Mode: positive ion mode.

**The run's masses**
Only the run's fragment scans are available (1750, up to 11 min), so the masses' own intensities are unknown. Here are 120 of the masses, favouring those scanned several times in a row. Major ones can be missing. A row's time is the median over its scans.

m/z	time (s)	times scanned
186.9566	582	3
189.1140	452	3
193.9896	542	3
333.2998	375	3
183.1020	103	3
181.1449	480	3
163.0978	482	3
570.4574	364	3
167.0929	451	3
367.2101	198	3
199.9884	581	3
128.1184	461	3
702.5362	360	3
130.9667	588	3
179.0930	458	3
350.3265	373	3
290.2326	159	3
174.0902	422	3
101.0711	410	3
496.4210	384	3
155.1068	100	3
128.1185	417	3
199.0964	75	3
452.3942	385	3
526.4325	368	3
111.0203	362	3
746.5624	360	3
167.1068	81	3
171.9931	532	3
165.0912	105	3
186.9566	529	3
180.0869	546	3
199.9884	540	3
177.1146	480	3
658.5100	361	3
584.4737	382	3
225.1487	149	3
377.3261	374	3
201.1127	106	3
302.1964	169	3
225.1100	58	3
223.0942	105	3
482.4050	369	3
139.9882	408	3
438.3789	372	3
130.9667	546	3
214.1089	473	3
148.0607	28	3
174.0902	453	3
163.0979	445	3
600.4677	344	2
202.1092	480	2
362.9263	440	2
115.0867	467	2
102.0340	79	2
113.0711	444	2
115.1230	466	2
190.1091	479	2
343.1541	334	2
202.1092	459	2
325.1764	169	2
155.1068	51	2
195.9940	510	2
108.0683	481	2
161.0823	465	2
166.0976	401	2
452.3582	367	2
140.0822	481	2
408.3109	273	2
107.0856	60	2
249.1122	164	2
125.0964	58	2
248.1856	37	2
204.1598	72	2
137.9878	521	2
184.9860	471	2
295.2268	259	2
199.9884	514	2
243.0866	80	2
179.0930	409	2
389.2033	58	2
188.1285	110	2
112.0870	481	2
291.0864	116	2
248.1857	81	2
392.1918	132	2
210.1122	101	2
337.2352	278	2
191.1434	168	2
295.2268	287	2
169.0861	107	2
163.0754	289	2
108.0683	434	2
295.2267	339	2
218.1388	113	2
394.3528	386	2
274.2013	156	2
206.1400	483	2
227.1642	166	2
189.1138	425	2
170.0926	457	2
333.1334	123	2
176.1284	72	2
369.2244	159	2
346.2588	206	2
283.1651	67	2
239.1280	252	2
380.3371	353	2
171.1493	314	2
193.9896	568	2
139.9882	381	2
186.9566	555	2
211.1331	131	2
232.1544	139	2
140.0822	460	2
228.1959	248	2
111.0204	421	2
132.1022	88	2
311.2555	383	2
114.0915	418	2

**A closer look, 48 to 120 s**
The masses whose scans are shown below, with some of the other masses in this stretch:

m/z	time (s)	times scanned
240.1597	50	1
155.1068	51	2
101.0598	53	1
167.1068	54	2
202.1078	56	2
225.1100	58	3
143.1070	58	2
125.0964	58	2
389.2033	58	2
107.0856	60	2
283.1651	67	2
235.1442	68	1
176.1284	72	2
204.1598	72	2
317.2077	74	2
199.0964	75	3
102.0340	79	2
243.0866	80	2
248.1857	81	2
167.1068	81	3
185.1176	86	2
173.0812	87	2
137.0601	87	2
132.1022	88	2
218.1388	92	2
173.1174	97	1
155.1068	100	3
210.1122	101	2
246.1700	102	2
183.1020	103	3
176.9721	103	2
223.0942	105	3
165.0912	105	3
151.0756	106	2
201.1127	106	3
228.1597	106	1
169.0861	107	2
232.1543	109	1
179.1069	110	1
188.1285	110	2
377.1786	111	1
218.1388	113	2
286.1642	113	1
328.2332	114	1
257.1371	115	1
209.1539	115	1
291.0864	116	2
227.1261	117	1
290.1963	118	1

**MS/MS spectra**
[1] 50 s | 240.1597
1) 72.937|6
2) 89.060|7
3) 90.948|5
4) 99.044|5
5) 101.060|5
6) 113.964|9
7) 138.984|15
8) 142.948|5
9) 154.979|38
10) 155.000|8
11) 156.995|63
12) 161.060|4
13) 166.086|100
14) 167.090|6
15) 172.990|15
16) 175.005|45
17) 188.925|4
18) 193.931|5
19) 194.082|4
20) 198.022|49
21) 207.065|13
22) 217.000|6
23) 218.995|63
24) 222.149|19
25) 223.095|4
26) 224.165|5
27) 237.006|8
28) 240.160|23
Ion C13H22NO3+, likely [M+H]+ of C13H21NO3; structure open. Much of the strong signal is not assigned to this ion.

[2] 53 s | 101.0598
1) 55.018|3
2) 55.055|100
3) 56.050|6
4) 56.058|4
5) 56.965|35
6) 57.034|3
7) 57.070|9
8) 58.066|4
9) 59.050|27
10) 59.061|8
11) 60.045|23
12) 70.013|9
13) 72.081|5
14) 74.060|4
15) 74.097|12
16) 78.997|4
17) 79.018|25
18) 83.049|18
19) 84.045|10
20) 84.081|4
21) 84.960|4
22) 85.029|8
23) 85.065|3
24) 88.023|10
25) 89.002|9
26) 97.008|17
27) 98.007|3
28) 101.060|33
Tentatively 5-valerolactone, O=C1CCCCO1 (C5H8O2, [M+H]+). A better scan would help confirm this. Estimated probability 0.60.
Chance of each structure for C5H8O2 [M+H]+:
- 5-valerolactone, O=C1CCCCO1 0.60
- Gamma-Valerolactone, CC1CCC(=O)O1 0.05
- other 0.35
Fragment ions:
- m/z 101.060 C5H9O2+ precursor
- m/z 85.029 C4H5O2+
- m/z 83.049 C5H7O+
- m/z 59.050 C3H7O+
- m/z 57.070 C4H9+
- m/z 55.055 C4H7+

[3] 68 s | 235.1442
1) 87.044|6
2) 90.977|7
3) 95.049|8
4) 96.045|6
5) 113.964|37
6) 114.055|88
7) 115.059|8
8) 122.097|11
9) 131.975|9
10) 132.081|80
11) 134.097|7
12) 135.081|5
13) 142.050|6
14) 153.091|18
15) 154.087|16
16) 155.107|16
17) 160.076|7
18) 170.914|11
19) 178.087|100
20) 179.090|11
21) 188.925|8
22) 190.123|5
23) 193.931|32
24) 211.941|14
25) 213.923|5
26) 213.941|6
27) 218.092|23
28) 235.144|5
Best ion formula, uncertain: C13H19N2O2+. This ion alone may not settle the call. Estimated probability 0.84.
Fragment ions:
- m/z 235.144 C13H19N2O2+ precursor
- m/z 190.123 C12H16NO+
- m/z 178.087 C10H12NO2+
- m/z 160.076 C10H10NO+
- m/z 155.107 C9H15O2+
- m/z 154.087 C8H12NO2+
- m/z 153.091 C9H13O2+
- m/z 135.081 C9H11O+
- m/z 134.097 C9H12N+
- m/z 132.081 C9H10N+
- m/z 122.097 C8H12N+
- m/z 114.055 C5H8NO2+
- m/z 96.045 C5H6NO+
- m/z 95.049 C6H7O+
- m/z 87.044 C4H7O2+

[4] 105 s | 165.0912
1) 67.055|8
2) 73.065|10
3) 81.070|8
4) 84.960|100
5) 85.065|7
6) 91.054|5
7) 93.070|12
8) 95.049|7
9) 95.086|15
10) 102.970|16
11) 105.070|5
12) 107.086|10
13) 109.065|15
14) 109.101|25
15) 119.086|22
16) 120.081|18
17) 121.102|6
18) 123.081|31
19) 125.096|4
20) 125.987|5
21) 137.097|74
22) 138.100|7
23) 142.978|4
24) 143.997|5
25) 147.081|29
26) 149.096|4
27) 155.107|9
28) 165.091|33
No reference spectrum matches. Formula: undetermined. Mass differences fit H2O to 147.081, CO to 137.097, C2H2O to 123.081, CH2O2 to 119.086. Small ions: 137.097 C9H13O+, 123.081 C8H11O+, 121.102 C9H13+, 120.081 C8H10N+, 119.086 C9H11+, 109.101 C8H13+, 109.065 C7H9O+, 107.086 C8H11+, 95.086 C7H11+, 95.049 C6H7O+, 93.070 C7H9+, 91.054 C7H7+, 85.065 C5H9O+, 81.070 C6H9+, 73.065 C4H9O+, 67.055 C5H7+.

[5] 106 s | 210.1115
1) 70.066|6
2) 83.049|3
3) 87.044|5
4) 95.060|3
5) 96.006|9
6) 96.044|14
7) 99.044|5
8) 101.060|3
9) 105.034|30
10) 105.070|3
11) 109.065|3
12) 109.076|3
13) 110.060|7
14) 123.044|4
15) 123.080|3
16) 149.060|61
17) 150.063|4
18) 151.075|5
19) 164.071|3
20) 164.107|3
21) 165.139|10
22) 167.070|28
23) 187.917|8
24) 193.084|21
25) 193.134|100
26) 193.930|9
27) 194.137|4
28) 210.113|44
Ion C11H16NO3+, likely [M+H]+ of C11H15NO3; structure open. Estimated probability 0.81.
Fragment ions:
- m/z 210.113 C11H16NO3+ precursor
- m/z 167.070 C9H11O3+
- m/z 151.075 C9H11O2+
- m/z 149.060 C9H9O2+
- m/z 110.060 C6H8NO+
- m/z 105.034 C7H5O+
- m/z 99.044 C5H7O2+
- m/z 96.044 C5H6NO+
- m/z 87.044 C4H7O2+
- m/z 70.066 C4H8N+

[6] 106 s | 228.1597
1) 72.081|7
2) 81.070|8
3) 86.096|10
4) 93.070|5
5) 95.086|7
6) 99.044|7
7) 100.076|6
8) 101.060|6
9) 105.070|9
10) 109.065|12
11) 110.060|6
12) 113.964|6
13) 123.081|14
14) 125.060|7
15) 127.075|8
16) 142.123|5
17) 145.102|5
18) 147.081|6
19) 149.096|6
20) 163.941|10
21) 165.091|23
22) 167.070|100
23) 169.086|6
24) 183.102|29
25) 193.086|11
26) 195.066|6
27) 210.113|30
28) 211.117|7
Ion C12H22NO3+, likely [M+NH4]+ of C12H18O3; structure open. Much of the strong signal is not assigned to this ion.

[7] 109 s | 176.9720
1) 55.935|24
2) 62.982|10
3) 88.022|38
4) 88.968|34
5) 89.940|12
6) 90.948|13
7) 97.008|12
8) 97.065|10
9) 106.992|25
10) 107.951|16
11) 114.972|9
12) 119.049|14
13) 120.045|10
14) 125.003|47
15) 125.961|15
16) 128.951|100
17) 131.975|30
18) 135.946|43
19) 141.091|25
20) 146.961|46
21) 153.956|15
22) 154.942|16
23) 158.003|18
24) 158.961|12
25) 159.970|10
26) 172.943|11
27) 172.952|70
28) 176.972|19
Likely inorganic or metal-containing ion. Estimated probability 0.80.

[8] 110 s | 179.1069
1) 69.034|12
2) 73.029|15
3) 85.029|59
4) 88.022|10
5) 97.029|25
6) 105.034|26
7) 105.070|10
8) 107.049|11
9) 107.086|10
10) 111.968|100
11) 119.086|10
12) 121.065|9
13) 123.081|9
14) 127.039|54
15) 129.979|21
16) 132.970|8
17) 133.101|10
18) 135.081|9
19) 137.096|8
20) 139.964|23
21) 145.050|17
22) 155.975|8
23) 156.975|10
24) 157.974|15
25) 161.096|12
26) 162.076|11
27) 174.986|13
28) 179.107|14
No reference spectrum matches. Formula: undetermined. Mass differences fit H2O to 161.096, CH2O2 to 133.101, C2H4O2 to 119.086. Small ions: 161.096 C11H13O+, 137.096 C9H13O+, 135.081 C9H11O+, 133.101 C10H13+, 123.081 C8H11O+, 121.065 C8H9O+, 119.086 C9H11+, 107.086 C8H11+, 107.049 C7H7O+, 105.070 C8H9+, 97.029 C5H5O2+, 85.029 C4H5O2+, 73.029 C3H5O2+, 69.034 C4H5O+.

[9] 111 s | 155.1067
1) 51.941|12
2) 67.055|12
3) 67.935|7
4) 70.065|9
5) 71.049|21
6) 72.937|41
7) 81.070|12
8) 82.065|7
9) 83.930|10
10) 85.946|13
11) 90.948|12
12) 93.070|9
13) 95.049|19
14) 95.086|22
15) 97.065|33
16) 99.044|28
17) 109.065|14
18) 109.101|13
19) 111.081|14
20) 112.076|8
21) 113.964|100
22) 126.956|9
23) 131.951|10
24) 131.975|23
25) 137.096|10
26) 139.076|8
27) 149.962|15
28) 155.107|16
Ion C9H15O2+, likely [M+H]+ of C9H14O2; structure open.

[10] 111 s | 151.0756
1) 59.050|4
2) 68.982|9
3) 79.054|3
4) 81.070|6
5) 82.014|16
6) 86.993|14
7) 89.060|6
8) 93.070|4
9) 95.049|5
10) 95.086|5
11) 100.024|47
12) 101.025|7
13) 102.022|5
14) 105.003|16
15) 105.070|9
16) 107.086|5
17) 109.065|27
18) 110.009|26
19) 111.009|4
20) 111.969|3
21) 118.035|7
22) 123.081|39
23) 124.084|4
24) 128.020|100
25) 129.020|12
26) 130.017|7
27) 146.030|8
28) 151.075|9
Composition C9H11O2+; not identified further. Much of the strong signal is not assigned to this ion.

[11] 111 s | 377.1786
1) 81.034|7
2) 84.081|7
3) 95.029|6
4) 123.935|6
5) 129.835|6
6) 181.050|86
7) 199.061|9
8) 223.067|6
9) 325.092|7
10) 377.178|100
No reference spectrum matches. Formula: undetermined. Small ions: 84.081 C5H10N+, 81.034 C5H5O+.

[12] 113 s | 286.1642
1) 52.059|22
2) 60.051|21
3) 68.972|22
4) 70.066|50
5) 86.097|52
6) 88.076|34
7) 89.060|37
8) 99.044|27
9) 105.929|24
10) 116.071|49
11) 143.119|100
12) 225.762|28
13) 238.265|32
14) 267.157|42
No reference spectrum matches. Formula: undetermined. Small ions: 143.119 C7H15N2O+, 116.071 C5H10NO2+, 99.044 C5H7O2+, 89.060 C4H9O2+, 88.076 C4H10NO+, 86.097 C5H12N+, 70.066 C4H8N+.

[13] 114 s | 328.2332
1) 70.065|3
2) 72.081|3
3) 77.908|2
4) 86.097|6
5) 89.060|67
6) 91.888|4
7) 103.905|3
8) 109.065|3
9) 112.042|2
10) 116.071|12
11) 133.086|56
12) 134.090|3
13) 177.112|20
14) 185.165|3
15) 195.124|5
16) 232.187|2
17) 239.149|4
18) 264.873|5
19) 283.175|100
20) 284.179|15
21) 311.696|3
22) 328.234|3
Tentatively CCOCCOCCOCCOCCOCCOCCO (C14H30O7, [M+NH4]+). Estimated probability 0.61.
Chance of each structure for C14H30O7 [M+NH4]+:
- CCOCCOCCOCCOCCOCCOCCO 0.61
- other 0.39
Fragment ions:
- m/z 328.234 C14H34NO7+ precursor
- m/z 283.175 C12H27O7+
- m/z 239.149 C10H23O6+
- m/z 195.124 C8H19O5+
- m/z 177.112 C8H17O4+
- m/z 133.086 C6H13O3+
- m/z 89.060 C4H9O2+

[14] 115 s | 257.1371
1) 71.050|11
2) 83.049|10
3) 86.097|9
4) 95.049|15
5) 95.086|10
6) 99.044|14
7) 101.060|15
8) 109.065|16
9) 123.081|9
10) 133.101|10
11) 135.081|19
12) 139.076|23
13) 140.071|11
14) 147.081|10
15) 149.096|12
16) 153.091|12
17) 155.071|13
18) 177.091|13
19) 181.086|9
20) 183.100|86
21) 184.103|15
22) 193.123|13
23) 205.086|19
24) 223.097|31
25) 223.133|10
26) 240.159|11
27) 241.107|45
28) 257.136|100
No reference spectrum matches. Formula: undetermined. Small ions: 155.071 C8H11O3+, 153.091 C9H13O2+, 149.096 C10H13O+, 139.076 C8H11O2+, 135.081 C9H11O+, 133.101 C10H13+, 123.081 C8H11O+, 109.065 C7H9O+, 101.060 C5H9O2+, 99.044 C5H7O2+, 95.086 C7H11+, 95.049 C6H7O+, 86.097 C5H12N+, 83.049 C5H7O+, 71.050 C4H7O+.

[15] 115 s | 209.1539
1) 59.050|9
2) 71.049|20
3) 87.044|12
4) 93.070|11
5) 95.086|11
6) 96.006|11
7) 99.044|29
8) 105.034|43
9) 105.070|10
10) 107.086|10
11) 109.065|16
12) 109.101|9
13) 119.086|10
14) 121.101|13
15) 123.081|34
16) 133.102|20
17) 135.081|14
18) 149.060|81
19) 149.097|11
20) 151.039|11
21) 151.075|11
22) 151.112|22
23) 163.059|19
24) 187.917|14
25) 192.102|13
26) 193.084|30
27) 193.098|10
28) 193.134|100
Ion C13H21O2+, likely [M+H]+ of C13H20O2; structure open. Estimated probability 0.82.
Fragment ions:
- m/z 151.112 C10H15O+
- m/z 151.075 C9H11O2+
- m/z 149.097 C10H13O+
- m/z 135.081 C9H11O+
- m/z 133.102 C10H13+
- m/z 123.081 C8H11O+
- m/z 121.101 C9H13+
- m/z 119.086 C9H11+
- m/z 109.101 C8H13+
- m/z 109.065 C7H9O+
- m/z 107.086 C8H11+
- m/z 105.070 C8H9+
- m/z 105.034 C7H5O+
- m/z 99.044 C5H7O2+
- m/z 95.086 C7H11+
- m/z 93.070 C7H9+
- m/z 87.044 C4H7O2+
- m/z 71.049 C4H7O+
- m/z 59.050 C3H7O+

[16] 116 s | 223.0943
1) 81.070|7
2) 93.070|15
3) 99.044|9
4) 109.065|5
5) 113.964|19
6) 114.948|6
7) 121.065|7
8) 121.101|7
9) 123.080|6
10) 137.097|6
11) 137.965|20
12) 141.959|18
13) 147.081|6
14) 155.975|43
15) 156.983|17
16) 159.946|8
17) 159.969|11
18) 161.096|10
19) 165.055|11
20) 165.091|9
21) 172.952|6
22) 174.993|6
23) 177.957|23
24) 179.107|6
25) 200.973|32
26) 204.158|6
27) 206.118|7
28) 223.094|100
Best ion formula, uncertain: C10H16NaO4+. This ion alone may not settle the call. Much of the strong signal is not assigned to this ion.

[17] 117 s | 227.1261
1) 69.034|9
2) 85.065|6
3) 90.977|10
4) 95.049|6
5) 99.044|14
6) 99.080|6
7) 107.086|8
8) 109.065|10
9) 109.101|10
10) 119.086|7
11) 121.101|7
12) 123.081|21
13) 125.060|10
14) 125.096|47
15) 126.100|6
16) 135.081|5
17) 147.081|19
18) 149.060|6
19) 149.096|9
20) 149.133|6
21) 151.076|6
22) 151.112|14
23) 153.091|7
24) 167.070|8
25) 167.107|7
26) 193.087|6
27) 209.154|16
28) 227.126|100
Best ion formula, uncertain: C10H20NaO4+. This spectrum alone may not be enough to confirm it. Estimated probability 0.67.
Fragment ions:
- m/z 227.126 C10H20NaO4+ precursor
- m/z 167.107 C10H15O2+
- m/z 153.091 C9H13O2+
- m/z 151.112 C10H15O+
- m/z 149.096 C10H13O+
- m/z 135.081 C9H11O+
- m/z 125.096 C8H13O+
- m/z 125.060 C7H9O2+
- m/z 123.081 C8H11O+
- m/z 121.101 C9H13+
- m/z 119.086 C9H11+
- m/z 109.101 C8H13+
- m/z 109.065 C7H9O+
- m/z 107.086 C8H11+
- m/z 99.080 C6H11O+
- m/z 99.044 C5H7O2+
- m/z 95.049 C6H7O+
- m/z 85.065 C5H9O+
- m/z 69.034 C4H5O+

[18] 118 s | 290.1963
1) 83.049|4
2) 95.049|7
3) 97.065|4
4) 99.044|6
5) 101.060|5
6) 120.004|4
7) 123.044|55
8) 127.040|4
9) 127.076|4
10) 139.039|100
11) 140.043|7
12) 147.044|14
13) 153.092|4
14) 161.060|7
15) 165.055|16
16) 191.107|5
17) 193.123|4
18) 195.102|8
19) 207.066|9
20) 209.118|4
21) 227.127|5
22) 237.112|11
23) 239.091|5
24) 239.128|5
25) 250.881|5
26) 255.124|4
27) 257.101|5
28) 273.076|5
Best ion formula, uncertain: C14H28NO5+. A better scan would help confirm this. Estimated probability 0.80.
Fragment ions:
- m/z 227.127 C12H19O4+
- m/z 195.102 C11H15O3+
- m/z 191.107 C12H15O2+
- m/z 147.044 C9H7O2+
- m/z 139.039 C7H7O3+
- m/z 127.040 C6H7O3+
- m/z 123.044 C7H7O2+
- m/z 101.060 C5H9O2+
- m/z 99.044 C5H7O2+
- m/z 95.049 C6H7O+

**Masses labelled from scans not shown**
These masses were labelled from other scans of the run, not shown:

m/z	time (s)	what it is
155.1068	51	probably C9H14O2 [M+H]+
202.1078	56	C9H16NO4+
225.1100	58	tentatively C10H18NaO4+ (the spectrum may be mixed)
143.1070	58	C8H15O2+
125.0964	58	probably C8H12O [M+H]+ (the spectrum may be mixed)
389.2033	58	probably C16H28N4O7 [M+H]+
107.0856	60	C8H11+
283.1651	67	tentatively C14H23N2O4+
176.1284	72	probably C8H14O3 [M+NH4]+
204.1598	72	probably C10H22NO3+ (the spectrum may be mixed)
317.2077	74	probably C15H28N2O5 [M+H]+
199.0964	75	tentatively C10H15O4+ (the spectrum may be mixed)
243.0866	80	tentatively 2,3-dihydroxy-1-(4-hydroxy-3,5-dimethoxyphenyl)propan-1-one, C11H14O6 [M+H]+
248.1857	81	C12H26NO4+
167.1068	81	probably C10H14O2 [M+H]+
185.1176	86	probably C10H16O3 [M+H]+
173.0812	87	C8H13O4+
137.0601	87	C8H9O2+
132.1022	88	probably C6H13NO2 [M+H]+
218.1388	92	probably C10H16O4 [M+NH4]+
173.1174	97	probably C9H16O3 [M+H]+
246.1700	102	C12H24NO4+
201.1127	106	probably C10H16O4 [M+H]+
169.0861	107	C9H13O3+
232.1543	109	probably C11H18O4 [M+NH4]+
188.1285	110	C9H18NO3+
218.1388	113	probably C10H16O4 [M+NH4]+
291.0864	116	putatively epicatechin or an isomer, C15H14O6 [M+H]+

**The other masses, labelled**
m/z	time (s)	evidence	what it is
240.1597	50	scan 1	probably C13H21NO3 [M+H]+ (the spectrum may be mixed)
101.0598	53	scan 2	tentatively 5-valerolactone, C5H8O2 [M+H]+
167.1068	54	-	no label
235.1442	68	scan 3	tentatively C13H19N2O2+
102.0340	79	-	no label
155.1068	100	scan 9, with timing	probably [M+H-H2O]+ of the molecule that gives 173.1174 (C9H16O3)
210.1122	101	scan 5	probably C11H15NO3 [M+H]+
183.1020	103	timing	probably [M+H-H2O]+ of the molecule that gives 201.1127 (C10H16O4)
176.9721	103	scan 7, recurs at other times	probably an inorganic or metal-containing ion (perhaps background, or a peak's tail)
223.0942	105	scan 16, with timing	probably [M+Na]+ of the molecule that gives 201.1127 (C10H16O4)
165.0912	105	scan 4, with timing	probably [M+H-2H2O]+ of the molecule that gives 201.1127 (C10H16O4)
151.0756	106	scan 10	probably C9H11O2+ (the spectrum may be mixed)
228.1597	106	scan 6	probably C12H18O3 [M+NH4]+ (the spectrum may be mixed)
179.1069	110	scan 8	no label
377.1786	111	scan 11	no label
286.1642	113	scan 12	no label
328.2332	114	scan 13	tentatively CCOCCOCCOCCOCCOCCOCCO, C14H30O7 [M+NH4]+, usually a lab contaminant
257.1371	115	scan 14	no label
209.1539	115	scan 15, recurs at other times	probably C13H20O2 [M+H]+ (perhaps background, or a peak's tail)
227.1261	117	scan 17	tentatively C10H20NaO4+
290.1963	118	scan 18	tentatively C14H28NO5+

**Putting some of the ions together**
- At 97 s, 2 masses probably come from one molecule, C9H16O3: 173.1174 [M+H]+ and 155.1068 [M+H-H2O]+.
- At 106 s, 4 masses probably come from one molecule, C10H16O4: 201.1127 [M+H]+, 223.0942 [M+Na]+, 183.1020 [M+H-H2O]+ and 165.0912 [M+H-2H2O]+.